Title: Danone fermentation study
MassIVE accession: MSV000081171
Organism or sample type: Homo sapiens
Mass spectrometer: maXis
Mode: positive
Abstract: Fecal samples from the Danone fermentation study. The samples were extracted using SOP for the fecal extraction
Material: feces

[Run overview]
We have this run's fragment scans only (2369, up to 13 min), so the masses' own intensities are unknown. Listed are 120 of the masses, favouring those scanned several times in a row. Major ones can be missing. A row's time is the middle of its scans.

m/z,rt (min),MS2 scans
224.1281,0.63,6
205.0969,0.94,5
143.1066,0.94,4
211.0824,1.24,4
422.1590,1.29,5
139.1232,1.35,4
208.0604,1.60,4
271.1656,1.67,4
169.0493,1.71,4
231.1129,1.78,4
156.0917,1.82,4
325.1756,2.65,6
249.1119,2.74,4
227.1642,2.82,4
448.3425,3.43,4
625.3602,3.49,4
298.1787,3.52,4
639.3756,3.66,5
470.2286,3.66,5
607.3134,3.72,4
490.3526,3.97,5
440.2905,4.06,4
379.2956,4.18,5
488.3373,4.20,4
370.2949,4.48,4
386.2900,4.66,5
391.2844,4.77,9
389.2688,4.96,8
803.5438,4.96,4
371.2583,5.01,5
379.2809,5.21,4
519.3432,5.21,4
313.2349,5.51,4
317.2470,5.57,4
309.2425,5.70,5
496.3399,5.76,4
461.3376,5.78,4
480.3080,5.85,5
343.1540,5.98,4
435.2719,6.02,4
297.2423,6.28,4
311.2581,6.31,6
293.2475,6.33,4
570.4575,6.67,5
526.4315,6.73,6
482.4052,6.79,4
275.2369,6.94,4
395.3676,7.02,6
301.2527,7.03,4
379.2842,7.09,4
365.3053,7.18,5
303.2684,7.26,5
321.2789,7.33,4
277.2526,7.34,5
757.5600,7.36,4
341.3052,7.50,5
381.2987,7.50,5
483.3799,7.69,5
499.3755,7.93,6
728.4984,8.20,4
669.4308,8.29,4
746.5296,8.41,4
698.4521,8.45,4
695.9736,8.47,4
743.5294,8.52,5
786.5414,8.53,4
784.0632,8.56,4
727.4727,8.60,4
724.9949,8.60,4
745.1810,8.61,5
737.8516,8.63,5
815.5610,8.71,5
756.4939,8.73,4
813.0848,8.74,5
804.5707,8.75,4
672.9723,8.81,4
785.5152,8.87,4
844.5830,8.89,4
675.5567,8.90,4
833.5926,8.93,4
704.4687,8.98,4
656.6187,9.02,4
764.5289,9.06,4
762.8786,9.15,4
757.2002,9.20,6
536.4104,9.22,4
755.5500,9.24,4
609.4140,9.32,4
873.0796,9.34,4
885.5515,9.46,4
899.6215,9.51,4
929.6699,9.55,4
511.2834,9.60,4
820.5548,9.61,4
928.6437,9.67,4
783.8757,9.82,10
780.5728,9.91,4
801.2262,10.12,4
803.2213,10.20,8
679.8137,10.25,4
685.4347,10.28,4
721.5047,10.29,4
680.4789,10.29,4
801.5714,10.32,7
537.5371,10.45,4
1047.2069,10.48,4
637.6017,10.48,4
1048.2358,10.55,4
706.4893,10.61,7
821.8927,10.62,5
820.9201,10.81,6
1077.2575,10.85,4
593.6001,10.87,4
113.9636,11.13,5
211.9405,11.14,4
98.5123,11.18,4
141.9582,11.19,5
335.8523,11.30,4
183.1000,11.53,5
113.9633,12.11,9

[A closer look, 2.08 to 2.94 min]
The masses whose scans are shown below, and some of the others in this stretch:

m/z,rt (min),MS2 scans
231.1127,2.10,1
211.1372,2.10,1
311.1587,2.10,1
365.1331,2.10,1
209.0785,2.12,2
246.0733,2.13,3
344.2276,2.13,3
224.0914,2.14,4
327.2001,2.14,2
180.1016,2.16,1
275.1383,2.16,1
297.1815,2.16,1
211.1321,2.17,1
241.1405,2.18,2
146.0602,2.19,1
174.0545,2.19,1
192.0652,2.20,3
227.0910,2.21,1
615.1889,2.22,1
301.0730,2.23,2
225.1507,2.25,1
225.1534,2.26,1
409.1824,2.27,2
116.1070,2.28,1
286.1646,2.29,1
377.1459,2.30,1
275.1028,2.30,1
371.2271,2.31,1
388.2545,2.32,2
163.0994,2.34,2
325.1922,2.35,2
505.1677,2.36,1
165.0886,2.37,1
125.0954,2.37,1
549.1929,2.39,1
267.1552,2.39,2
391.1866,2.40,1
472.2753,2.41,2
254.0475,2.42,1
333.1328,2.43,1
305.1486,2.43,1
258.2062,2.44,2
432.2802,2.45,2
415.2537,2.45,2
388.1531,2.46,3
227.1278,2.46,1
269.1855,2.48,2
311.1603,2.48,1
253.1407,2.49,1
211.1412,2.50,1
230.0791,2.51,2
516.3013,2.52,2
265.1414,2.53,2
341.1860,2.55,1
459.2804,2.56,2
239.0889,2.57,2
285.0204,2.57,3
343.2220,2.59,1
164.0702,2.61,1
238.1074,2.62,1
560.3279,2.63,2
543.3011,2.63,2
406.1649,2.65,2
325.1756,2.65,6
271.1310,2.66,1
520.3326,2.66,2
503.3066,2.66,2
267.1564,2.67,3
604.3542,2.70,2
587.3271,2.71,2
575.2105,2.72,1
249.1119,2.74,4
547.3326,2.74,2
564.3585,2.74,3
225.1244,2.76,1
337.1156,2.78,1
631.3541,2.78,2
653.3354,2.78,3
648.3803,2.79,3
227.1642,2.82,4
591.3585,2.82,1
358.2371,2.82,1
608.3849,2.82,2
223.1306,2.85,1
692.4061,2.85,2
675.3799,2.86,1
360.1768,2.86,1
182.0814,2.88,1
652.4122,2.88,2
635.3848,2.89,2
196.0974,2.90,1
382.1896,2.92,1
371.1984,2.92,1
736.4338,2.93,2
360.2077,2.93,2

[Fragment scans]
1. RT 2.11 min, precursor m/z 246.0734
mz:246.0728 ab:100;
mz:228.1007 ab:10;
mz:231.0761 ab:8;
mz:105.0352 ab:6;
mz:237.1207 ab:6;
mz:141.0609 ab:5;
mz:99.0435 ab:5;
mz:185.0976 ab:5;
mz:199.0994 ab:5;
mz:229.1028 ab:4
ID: Ion formula probably C11H13NNaO4+. Another ion of the same compound would help confirm this.

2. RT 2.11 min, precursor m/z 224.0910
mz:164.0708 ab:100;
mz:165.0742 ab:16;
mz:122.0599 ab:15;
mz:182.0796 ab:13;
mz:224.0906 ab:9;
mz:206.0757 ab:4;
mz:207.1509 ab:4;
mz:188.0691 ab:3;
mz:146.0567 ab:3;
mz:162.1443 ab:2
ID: Ion formula probably C11H14NO4+. A better scan would help confirm this. Estimated probability 0.84.
Peak assignments:
  122.0599 C7H8NO+ (C4H6O3 lost)
  164.0708 C9H10NO2+ (C2H4O2 lost)
  224.0906 C11H14NO4+ (precursor)

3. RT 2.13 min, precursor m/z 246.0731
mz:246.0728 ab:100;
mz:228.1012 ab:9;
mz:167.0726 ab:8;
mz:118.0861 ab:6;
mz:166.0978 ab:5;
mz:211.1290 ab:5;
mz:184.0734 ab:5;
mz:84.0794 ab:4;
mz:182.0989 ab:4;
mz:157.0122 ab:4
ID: Small ions: 118.0861 C5H12NO2+. No formula scored well. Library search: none.

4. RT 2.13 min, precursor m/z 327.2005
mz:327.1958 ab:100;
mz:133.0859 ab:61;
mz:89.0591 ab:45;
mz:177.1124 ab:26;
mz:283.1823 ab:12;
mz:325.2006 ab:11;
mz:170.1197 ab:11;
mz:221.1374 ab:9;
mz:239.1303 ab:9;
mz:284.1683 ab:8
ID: Small ions: 133.0859 C6H13O3+, 89.0591 C4H9O2+. Commonly read as 133.0859 (polyethylene glycol unit), 89.0591 (polyethylene glycol unit), though other structures fit. No formula scored well. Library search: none.

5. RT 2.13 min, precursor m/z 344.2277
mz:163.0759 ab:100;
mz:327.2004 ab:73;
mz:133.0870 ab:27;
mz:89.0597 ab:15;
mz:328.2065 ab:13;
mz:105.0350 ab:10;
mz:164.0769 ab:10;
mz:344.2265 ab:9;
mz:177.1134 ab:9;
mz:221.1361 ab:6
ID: Tentatively heptaethylene glycol, OCCOCCOCCOCCOCCOCCOCCO (C14H30O8, [M+NH4]+). A better scan would help confirm this. Estimated probability 0.52.
Peak assignments:
  89.0597 C4H9O2+
  163.0759 C10H11O2+
  327.2004 C14H31O8+ (NH3 lost)
  344.2265 C14H34NO8+ (precursor)
Chance of each structure for C14H30O8 [M+NH4]+:
  heptaethylene glycol, OCCOCCOCCOCCOCCOCCOCCO 0.52
  something else 0.48

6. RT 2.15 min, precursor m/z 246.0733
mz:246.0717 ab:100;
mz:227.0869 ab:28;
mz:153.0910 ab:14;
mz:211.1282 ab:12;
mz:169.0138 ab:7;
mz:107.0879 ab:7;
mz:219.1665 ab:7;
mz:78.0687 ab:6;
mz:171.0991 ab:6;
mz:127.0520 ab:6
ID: Small ions: 153.0910 C9H13O2+. No formula scored well. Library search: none.

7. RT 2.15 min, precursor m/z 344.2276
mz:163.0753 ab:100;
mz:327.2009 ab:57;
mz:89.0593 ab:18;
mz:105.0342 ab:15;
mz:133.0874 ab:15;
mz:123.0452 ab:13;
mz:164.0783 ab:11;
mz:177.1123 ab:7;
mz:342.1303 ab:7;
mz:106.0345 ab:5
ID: Likely heptaethylene glycol, OCCOCCOCCOCCOCCOCCOCCO (C14H30O8, [M+NH4]+). Estimated probability 0.86. Likely class: Organooxygen compounds.
Peak assignments:
  89.0593 C4H9O2+
  105.0342 C7H5O+
  163.0753 C10H11O2+
  177.1123 C8H17O4+
  327.2009 C14H31O8+ (NH3 lost)
Chance of each structure for C14H30O8 [M+NH4]+:
  heptaethylene glycol, OCCOCCOCCOCCOCCOCCOCCO 0.86
  something else 0.14

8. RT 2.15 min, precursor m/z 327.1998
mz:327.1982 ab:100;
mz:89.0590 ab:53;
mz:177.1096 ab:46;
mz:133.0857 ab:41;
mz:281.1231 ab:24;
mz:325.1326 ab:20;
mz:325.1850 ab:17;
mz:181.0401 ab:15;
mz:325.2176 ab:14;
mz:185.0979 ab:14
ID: Elutes with scan 7, and the two masses fit one molecule, C14H30O8, as [M+NH4]+ there and [M+H]+ here. Without that clue: Small ions: 133.0857 C6H13O3+, 89.0590 C4H9O2+. Commonly read as 133.0857 (polyethylene glycol unit), 89.0590 (polyethylene glycol unit), though other structures fit. No formula scored well. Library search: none.

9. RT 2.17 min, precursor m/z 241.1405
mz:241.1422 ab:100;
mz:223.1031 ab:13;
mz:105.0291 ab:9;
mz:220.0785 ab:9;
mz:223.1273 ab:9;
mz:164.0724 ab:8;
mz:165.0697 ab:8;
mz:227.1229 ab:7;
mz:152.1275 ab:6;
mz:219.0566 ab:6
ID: No formula scored well. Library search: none.

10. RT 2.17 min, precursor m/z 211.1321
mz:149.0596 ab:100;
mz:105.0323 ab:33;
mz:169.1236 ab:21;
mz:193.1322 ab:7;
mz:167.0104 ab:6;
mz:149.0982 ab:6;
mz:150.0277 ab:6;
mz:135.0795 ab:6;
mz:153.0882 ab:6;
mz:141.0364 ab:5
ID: Likely formula C12H18O3 ([M+H]+, ion C12H19O3+). A better scan would help confirm this. Estimated probability 0.92.
Peak assignments:
  135.0795 C9H11O+ (C3H8O2 lost)
  149.0596 C9H9O2+

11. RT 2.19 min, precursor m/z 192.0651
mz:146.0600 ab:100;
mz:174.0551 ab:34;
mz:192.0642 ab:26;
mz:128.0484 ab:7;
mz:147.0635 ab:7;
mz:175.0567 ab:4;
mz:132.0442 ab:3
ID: Tentatively (2-oxo-2,3-dihydro-1H-indol-3-yl)acetic acid, O=C(O)CC1C(O)=Nc2ccccc21 (C10H9NO3, [M+H]+). A better scan would help confirm this. Estimated probability 0.56.
Peak assignments:
  128.0484 C9H6N+ (CH2O2 + H2O lost)
  146.0600 C9H8NO+ (CH2O2 lost)
  174.0551 C10H8NO2+ (H2O lost)
  192.0642 C10H10NO3+ (precursor)
Chance of each structure for C10H9NO3 [M+H]+:
  (2-oxo-2,3-dihydro-1H-indol-3-yl)acetic acid, O=C(O)CC1C(O)=Nc2ccccc21 0.56
  5-hydroxyindole-3-acetic acid, O=C(O)Cc1c[nH]c2ccc(O)cc12 0.04
  something else 0.40

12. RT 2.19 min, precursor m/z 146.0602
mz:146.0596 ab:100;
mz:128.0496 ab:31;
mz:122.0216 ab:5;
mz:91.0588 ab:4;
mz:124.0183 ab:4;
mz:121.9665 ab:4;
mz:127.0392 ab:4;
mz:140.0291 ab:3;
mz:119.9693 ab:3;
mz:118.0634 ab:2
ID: Ion formula C9H8NO+; adduct and structure open. A better scan would help confirm this. Estimated probability 0.95.
Peak assignments:
  128.0496 C9H6N+ (H2O lost)
  146.0596 C9H8NO+ (precursor)

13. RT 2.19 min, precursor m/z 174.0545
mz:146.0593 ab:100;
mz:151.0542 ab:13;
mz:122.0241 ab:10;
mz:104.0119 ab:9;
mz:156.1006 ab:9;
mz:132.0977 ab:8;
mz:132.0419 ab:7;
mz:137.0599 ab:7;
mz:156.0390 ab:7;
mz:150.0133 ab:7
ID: Comes out with scan 11, and the two masses fit one molecule, C10H9NO3, as [M+H]+ there and [M+H-H2O]+ here. That would make the ion C10H8NO2+.
Peak assignments:
  122.0241 C6H4NO2+ (C4H4 lost)
  146.0593 C9H8NO+ (CO lost)
Chance of each structure for C10H7NO2 [M+H]+:
  2-quinolinecarboxylic acid, O=C(O)c1ccc2ccccc2n1 0.46
  something else 0.54

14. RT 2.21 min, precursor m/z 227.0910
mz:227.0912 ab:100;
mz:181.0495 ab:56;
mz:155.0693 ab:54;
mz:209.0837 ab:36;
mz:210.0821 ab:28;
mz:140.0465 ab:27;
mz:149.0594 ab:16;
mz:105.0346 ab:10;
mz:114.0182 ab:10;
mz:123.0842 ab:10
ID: Likely formula C11H14O5 ([M+H]+, ion C11H15O5+).

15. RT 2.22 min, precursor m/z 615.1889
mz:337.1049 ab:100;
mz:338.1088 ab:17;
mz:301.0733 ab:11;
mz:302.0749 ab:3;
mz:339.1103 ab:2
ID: No formula scored well. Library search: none.

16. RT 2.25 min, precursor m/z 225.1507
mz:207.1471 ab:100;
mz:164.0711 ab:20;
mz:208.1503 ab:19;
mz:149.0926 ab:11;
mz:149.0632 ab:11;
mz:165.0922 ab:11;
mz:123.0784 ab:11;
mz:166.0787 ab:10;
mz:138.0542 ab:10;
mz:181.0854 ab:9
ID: No formula scored well. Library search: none.

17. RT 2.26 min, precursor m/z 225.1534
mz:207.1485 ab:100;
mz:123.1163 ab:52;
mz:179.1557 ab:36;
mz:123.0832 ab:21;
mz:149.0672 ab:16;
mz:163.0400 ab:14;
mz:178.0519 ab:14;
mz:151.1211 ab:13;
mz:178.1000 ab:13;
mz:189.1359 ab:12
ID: No formula scored well. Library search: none.

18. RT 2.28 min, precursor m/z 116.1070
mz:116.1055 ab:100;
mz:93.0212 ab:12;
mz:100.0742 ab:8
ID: Ion formula probably C6H14NO+. A better scan would help confirm this.

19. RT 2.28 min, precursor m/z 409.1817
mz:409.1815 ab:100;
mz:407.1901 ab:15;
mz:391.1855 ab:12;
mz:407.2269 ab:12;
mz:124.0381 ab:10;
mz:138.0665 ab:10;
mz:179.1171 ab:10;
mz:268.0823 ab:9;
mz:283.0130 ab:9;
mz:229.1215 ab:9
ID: Ion formula probably C19H30NaO8+. Another ion of the same compound would help confirm this.

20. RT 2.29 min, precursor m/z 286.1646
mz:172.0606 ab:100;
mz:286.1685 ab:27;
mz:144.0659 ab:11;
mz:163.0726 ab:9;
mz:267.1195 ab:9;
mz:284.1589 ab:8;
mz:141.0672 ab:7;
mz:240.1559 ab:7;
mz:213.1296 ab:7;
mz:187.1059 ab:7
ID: Ion formula probably C14H24NO5+. Estimated probability 0.53.
Peak assignments:
  144.0659 C6H10NO3+ (C8H14O2 lost)
  172.0606 C7H10NO4+ (C7H14O lost)

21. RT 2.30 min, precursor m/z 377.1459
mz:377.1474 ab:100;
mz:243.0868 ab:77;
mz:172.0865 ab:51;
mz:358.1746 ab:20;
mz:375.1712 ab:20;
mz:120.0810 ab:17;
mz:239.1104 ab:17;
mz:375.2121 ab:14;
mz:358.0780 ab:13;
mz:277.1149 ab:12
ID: Tentatively Riboflavin, Cc1cc2nc3c(=O)[nH]c(=O)nc-3n(CC(O)C(O)C(O)CO)c2cc1C (C17H20N4O6, [M+H]+).

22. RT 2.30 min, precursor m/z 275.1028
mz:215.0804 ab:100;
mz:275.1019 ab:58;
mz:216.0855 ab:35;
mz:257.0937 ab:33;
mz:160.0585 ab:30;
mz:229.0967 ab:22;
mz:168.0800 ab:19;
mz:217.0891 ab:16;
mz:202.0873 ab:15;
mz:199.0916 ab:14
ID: Likely formula C14H14N2O4 ([M+H]+, ion C14H15N2O4+).

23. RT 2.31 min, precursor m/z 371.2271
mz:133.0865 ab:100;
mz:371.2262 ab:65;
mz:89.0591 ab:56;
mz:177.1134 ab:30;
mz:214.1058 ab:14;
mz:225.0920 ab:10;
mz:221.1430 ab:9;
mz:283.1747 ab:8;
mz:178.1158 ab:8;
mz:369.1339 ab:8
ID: Ion formula probably C16H35O9+. Estimated probability 0.78.
Peak assignments:
  89.0591 C4H9O2+
  133.0865 C6H13O3+
  283.1747 C12H27O7+ (C4H8O2 lost)
  371.2262 C16H35O9+ (precursor)

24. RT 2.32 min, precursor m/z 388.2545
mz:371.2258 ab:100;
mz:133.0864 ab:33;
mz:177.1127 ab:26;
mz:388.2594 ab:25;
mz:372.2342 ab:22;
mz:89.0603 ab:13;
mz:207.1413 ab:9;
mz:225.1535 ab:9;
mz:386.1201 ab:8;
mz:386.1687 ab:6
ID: Likely Octaethylene glycol, OCCOCCOCCOCCOCCOCCOCCOCCO (C16H34O9, [M+NH4]+). A better scan would help confirm this. Estimated probability 0.78.
Peak assignments:
  89.0603 C4H9O2+
  133.0864 C6H13O3+
  177.1127 C8H17O4+
  371.2258 C16H35O9+ (NH3 lost)
Chance of each structure for C16H34O9 [M+NH4]+:
  Octaethylene glycol, OCCOCCOCCOCCOCCOCCOCCOCCO 0.78
  something else 0.22

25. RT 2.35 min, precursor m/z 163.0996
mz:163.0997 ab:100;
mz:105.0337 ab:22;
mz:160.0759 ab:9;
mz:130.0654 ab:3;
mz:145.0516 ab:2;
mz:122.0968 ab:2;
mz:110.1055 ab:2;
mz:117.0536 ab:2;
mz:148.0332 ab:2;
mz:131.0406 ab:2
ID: Small ions: 122.0968 C8H12N+. No formula scored well. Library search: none.

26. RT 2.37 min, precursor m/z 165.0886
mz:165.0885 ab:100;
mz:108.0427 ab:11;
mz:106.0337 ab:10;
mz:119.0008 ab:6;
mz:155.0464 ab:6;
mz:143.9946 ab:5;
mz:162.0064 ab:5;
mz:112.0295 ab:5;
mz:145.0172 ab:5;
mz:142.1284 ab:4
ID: Ion formula C8H14NaO2+; adduct and structure open. A better scan would help confirm this.

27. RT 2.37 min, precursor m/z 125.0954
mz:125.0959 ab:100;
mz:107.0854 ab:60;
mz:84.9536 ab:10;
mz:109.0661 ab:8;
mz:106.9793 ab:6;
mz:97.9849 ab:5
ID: Ion formula probably C8H13O+. Estimated probability 0.80.
Peak assignments:
  107.0854 C8H11+ (H2O lost)
  125.0959 C8H13O+ (precursor)

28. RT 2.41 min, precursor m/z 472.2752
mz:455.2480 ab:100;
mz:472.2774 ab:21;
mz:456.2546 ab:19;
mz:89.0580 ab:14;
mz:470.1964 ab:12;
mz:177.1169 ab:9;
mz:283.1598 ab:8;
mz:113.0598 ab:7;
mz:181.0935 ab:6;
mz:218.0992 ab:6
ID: Precursor loses NH3 to 455.2480. Small ions: 113.0598 C6H9O2+. No formula scored well. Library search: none.

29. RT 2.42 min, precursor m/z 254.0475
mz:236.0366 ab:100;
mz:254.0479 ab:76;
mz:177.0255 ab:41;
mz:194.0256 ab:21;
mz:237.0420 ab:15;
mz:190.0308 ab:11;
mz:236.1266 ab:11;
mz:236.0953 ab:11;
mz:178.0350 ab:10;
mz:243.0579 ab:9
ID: Ion formula probably C11H12NO4S+. A better scan would help confirm this.

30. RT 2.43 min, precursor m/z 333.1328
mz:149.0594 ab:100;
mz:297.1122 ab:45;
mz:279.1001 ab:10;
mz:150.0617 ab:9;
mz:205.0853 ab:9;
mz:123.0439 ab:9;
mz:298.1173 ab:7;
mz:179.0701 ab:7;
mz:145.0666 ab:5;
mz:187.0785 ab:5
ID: Ion formula C18H21O6+; adduct and structure open. Estimated probability 1.00.
Peak assignments:
  123.0439 C7H7O2+
  149.0594 C9H9O2+ (C9H12O4 lost)
  179.0701 C10H11O3+ (C8H10O3 lost)
  205.0853 C12H13O3+ (C6H8O3 lost)
  297.1122 C18H17O4+ (2 H2O lost)

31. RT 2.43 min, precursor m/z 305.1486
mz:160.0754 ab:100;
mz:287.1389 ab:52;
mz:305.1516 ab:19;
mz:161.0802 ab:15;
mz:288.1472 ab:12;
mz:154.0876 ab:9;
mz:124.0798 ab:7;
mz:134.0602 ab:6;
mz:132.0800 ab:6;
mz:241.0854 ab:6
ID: Likely formula C16H20N2O4 ([M+H]+, ion C16H21N2O4+). A better scan would help confirm this. Estimated probability 0.73.
Peak assignments:
  132.0800 C9H10N+ (C7H11NO4 lost)
  134.0602 C8H8NO+ (C8H13NO3 lost)
  160.0754 C10H10NO+ (C6H11NO3 lost)
  241.0854 C15H13O3+
  287.1389 C16H19N2O3+ (H2O lost)
  288.1472 C16H20N2O3+•
  305.1516 C16H21N2O4+ (precursor)

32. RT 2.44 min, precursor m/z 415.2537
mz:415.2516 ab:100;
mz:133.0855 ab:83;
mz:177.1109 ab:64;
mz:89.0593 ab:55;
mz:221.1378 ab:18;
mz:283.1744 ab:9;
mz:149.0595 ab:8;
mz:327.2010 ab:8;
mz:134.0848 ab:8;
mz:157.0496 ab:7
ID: Likely Nonaethylene glycol, OCCOCCOCCOCCOCCOCCOCCOCCOCCO (C18H38O10, [M+H]+). Estimated probability 0.81. Likely class: Organooxygen compounds.
Peak assignments:
  89.0593 C4H9O2+
  133.0855 C6H13O3+
  149.0595 C9H9O2+
  157.0496 C7H9O4+
  221.1378 C10H21O5+ (C8H18O5 lost)
  283.1744 C12H27O7+ (C6H12O3 lost)
  327.2010 C14H31O8+ (C4H8O2 lost)
  415.2516 C18H39O10+ (precursor)
Chance of each structure for C18H38O10 [M+H]+:
  Nonaethylene glycol, OCCOCCOCCOCCOCCOCCOCCOCCOCCO 0.81
  something else 0.19

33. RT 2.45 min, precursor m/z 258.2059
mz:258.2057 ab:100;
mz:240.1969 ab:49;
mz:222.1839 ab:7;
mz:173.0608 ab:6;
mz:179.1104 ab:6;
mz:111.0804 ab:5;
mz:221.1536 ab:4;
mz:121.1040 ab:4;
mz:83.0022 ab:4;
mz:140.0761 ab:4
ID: Ion formula C14H28NO3+; adduct and structure open.

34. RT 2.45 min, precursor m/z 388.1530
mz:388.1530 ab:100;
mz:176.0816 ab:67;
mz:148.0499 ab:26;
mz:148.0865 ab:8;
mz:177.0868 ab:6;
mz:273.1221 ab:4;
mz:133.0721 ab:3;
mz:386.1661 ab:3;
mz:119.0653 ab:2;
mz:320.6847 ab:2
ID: Tentatively 4'-hydroxytrazodone, O=c1n(CCCN2CCN(c3ccc(O)c(Cl)c3)CC2)nc2ccccn12 (C19H22ClN5O2, [M+H]+). Estimated probability 0.60. Likely class: Diazinanes.
Peak assignments:
  148.0499 C7H6N3O+
  148.0865 C8H10N3+
  176.0816 C9H10N3O+
  388.1530 C19H23ClN5O2+ (precursor)
Chance of each structure for C19H22ClN5O2 [M+H]+:
  4'-hydroxytrazodone, O=c1n(CCCN2CCN(c3ccc(O)c(Cl)c3)CC2)nc2ccccn12 0.60
  O=c1n(CCC[N+]2([O-])CCN(c3cccc(Cl)c3)CC2)nc2ccccn12 0.04
  something else 0.36

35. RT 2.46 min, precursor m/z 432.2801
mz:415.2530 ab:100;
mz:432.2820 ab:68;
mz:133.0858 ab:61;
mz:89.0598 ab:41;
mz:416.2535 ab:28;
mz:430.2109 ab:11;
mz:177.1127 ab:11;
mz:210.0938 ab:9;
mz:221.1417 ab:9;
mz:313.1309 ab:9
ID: Appears at about the same time as scan 32, and the two masses fit one molecule, C18H38O10, as [M+H]+ there and [M+NH4]+ here. So this ion is probably C18H42NO10+.
Peak assignments:
  89.0598 C4H9O2+
  133.0858 C6H13O3+
  177.1127 C8H17O4+
  415.2530 C18H39O10+ (NH3 lost)
  432.2820 C18H42NO10+ (precursor)

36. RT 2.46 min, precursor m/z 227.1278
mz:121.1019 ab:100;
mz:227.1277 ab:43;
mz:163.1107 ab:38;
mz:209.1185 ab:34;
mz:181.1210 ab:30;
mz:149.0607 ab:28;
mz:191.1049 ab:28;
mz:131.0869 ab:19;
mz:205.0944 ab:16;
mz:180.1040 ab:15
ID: Likely formula C12H18O4 ([M+H]+, ion C12H19O4+).

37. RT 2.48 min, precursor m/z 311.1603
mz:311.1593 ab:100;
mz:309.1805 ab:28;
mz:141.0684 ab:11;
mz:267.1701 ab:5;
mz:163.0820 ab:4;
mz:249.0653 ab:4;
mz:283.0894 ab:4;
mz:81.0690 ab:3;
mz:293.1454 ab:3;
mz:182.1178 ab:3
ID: Precursor loses CO2 to 267.1701, C5H7NO3 to 182.1178. No formula scored well. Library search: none.

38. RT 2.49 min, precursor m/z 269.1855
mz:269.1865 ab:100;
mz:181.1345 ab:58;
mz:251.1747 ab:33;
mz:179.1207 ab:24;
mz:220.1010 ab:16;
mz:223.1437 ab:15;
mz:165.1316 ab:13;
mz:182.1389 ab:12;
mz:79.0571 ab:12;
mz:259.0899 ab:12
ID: Ion formula probably C14H25N2O3+. A better scan would help confirm this.

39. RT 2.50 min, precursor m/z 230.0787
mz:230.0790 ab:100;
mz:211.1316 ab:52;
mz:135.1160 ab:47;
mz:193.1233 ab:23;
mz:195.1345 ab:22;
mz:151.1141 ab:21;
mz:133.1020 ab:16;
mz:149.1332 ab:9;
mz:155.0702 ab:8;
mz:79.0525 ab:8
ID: Ion formula C11H13NNaO3+; adduct and structure open. Another ion of the same compound would help confirm this. Some main peaks are unassigned, so the spectrum may be mixed.

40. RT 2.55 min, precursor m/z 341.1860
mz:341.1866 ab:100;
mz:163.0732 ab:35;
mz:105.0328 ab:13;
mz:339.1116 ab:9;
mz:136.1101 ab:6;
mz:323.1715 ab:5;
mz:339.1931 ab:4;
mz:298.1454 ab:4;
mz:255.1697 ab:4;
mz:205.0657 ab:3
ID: Ion formula probably C20H25N2O3+.

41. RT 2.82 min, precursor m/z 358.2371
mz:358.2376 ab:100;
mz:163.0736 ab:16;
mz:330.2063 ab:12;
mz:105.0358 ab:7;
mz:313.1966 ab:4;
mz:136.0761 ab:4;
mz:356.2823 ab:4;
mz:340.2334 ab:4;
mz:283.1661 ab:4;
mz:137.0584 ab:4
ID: Precursor loses C2H4 to 330.2063. Small ions: 136.0761 C8H10NO+. Commonly read as 136.0761 (tyrosine immonium), though other structures fit. No formula scored well. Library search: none.

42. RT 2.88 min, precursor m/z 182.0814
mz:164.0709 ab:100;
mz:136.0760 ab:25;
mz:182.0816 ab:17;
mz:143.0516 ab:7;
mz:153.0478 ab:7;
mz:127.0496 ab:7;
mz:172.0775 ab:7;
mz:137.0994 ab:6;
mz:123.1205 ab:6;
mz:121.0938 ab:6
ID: Likely formula C9H11NO3 ([M+H]+, ion C9H12NO3+). Estimated probability 0.91.
Peak assignments:
  136.0760 C8H10NO+ (CH2O2 lost)
  164.0709 C9H10NO2+ (H2O lost)
  182.0816 C9H12NO3+ (precursor)

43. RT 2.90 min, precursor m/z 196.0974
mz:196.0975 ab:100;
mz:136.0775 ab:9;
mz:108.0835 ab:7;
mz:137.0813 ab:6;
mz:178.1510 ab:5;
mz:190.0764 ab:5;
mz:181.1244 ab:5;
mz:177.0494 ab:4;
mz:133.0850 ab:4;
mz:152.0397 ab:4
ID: Ion formula probably C10H14NO3+. A better scan would help confirm this.

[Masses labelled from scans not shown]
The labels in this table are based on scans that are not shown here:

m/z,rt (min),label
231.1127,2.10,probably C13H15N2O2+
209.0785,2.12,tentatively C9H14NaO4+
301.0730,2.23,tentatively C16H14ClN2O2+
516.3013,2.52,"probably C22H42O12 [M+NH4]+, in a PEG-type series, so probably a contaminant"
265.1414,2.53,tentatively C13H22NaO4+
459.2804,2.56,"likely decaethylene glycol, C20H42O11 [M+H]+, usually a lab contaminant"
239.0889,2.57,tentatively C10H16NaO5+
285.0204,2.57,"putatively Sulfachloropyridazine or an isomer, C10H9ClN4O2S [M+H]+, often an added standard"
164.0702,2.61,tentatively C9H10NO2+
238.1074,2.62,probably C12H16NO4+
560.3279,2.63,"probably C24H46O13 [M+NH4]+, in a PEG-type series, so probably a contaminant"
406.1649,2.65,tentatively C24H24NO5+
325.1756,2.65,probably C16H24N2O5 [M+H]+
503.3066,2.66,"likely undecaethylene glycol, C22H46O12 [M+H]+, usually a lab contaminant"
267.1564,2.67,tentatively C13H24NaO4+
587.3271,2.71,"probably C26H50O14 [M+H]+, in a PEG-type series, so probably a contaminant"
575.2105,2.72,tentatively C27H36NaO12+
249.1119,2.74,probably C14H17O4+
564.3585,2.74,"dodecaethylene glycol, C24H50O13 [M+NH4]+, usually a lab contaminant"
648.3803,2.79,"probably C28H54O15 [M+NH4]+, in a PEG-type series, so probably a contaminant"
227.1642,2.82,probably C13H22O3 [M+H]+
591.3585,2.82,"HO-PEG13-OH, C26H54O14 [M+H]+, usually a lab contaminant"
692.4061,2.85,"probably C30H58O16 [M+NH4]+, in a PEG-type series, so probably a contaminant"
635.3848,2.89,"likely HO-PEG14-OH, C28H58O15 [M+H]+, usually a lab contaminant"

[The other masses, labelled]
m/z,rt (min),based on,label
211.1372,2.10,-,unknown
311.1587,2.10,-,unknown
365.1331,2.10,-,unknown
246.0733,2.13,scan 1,tentatively C11H13NNaO4+
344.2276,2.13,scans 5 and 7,"likely heptaethylene glycol, C14H30O8 [M+NH4]+, usually a lab contaminant"
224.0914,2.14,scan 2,tentatively C11H14NO4+
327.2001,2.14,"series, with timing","probably [M+H]+ of the molecule that gives 344.2276 (likely heptaethylene glycol), usually a lab contaminant"
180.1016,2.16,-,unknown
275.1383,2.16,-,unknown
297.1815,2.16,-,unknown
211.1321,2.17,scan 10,probably C12H18O3 [M+H]+
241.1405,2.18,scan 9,unknown
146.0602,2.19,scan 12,probably C9H8NO+
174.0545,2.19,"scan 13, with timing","probably [M+H-H2O]+ of the molecule that gives 192.0652 (tentatively (2-oxo-2,3-dihydro-1H-indol-3-yl)acetic acid)"
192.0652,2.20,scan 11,"tentatively (2-oxo-2,3-dihydro-1H-indol-3-yl)acetic acid, C10H9NO3 [M+H]+"
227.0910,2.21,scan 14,probably C11H14O5 [M+H]+
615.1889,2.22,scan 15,unknown
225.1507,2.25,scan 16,unknown
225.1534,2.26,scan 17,unknown
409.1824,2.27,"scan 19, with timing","tentatively C19H30NaO8+, though it may just be [M+K]+ of the molecule that gives 388.2545 (likely Octaethylene glycol), usually a lab contaminant"
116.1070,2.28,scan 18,tentatively C6H14NO+
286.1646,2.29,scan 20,tentatively C14H24NO5+
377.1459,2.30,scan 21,"tentatively Riboflavin, C17H20N4O6 [M+H]+"
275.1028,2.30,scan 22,probably C14H14N2O4 [M+H]+
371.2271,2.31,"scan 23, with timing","probably [M+H]+ of the molecule that gives 388.2545 (likely Octaethylene glycol), usually a lab contaminant"
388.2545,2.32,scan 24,"likely Octaethylene glycol, C16H34O9 [M+NH4]+, usually a lab contaminant"
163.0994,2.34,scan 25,unknown
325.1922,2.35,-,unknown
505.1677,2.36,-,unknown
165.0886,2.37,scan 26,probably C8H14NaO2+
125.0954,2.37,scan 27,tentatively C8H13O+
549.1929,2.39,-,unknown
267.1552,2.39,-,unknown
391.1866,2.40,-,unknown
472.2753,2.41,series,"likely an ethoxylated polymer, in a series 44.026 Da apart in neutral mass"
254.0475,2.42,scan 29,tentatively C11H12NO4S+
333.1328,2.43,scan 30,C18H21O6+
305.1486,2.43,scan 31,probably C16H20N2O4 [M+H]+
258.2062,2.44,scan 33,probably C14H28NO3+
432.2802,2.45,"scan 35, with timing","probably [M+NH4]+ of the molecule that gives 415.2537 (likely Nonaethylene glycol), usually a lab contaminant"
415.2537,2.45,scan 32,"likely Nonaethylene glycol, C18H38O10 [M+H]+, usually a lab contaminant"
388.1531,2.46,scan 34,"tentatively 4'-hydroxytrazodone, C19H22ClN5O2 [M+H]+"
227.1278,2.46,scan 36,probably C12H18O4 [M+H]+
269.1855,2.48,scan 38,tentatively C14H25N2O3+
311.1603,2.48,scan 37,unknown
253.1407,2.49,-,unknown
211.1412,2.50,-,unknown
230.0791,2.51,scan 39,probably C11H13NNaO3+ (the spectrum may be mixed)
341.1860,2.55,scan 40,tentatively C20H25N2O3+
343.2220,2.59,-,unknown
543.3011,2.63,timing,"probably [M+H]+ of the molecule that gives 560.3279 (C24H46O13), in a PEG-type series, so probably a contaminant"
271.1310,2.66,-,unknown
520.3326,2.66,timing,"probably [M+NH4]+ of the molecule that gives 503.3066 (likely undecaethylene glycol), usually a lab contaminant"
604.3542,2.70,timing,"probably [M+NH4]+ of the molecule that gives 587.3271 (C26H50O14), in a PEG-type series, so probably a contaminant"
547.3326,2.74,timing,"probably [M+H]+ of the molecule that gives 564.3585 (dodecaethylene glycol), usually a lab contaminant"
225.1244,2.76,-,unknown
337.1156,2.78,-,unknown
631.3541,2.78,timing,"probably [M+H]+ of the molecule that gives 648.3803 (C28H54O15), in a PEG-type series, so probably a contaminant"
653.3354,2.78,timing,"probably [M+Na]+ of the molecule that gives 648.3803 (C28H54O15), in a PEG-type series, so probably a contaminant"
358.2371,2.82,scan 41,unknown
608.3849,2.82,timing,"probably [M+NH4]+ of the molecule that gives 591.3585 (HO-PEG13-OH), usually a lab contaminant"
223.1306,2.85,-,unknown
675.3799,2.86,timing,"probably [M+H]+ of the molecule that gives 692.4061 (C30H58O16), in a PEG-type series, so probably a contaminant"
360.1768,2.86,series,"likely an ethoxylated polymer, in a series 44.026 Da apart in neutral mass"
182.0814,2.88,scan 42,probably C9H11NO3 [M+H]+
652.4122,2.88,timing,"probably [M+NH4]+ of the molecule that gives 635.3848 (likely HO-PEG14-OH), usually a lab contaminant"
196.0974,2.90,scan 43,tentatively C10H14NO3+
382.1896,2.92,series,"likely an ethoxylated polymer, in a series 44.026 Da apart in neutral mass"
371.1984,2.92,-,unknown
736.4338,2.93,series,"likely an ethoxylated polymer, in a series 44.026 Da apart in neutral mass"
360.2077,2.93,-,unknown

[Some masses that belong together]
- At 2.13 min, 2 masses probably come from one molecule, likely heptaethylene glycol (C14H30O8), usually a lab contaminant: 344.2276 [M+NH4]+ and 327.2001 [M+H]+.
- At 2.20 min, 2 masses probably come from one molecule, tentatively (2-oxo-2,3-dihydro-1H-indol-3-yl)acetic acid (C10H9NO3): 192.0652 [M+H]+ and 174.0545 [M+H-H2O]+.
- At 2.32 min, 2 masses probably come from one molecule, likely Octaethylene glycol (C16H34O9), usually a lab contaminant: 388.2545 [M+NH4]+ and 371.2271 [M+H]+.
- At 2.45 min, 2 masses probably come from one molecule, likely Nonaethylene glycol (C18H38O10), usually a lab contaminant: 415.2537 [M+H]+ and 432.2802 [M+NH4]+.
- At 2.63 min, 2 masses probably come from one molecule, C24H46O13, in a PEG-type series, so probably a contaminant: 560.3279 [M+NH4]+ and 543.3011 [M+H]+.
- At 2.66 min, 2 masses probably come from one molecule, likely undecaethylene glycol (C22H46O12), usually a lab contaminant: 503.3066 [M+H]+ and 520.3326 [M+NH4]+.
- At 2.71 min, 2 masses probably come from one molecule, C26H50O14, in a PEG-type series, so probably a contaminant: 587.3271 [M+H]+ and 604.3542 [M+NH4]+.
- At 2.74 min, 2 masses probably come from one molecule, dodecaethylene glycol (C24H50O13), usually a lab contaminant: 564.3585 [M+NH4]+ and 547.3326 [M+H]+.
- At 2.79 min, 3 masses probably come from one molecule, C28H54O15, in a PEG-type series, so probably a contaminant: 648.3803 [M+NH4]+, 631.3541 [M+H]+ and 653.3354 [M+Na]+.
- At 2.82 min, 2 masses probably come from one molecule, HO-PEG13-OH (C26H54O14), usually a lab contaminant: 591.3585 [M+H]+ and 608.3849 [M+NH4]+.
- At 2.85 min, 2 masses probably come from one molecule, C30H58O16, in a PEG-type series, so probably a contaminant: 692.4061 [M+NH4]+ and 675.3799 [M+H]+.
- At 2.89 min, 2 masses probably come from one molecule, likely HO-PEG14-OH (C28H58O15), usually a lab contaminant: 635.3848 [M+H]+ and 652.4122 [M+NH4]+.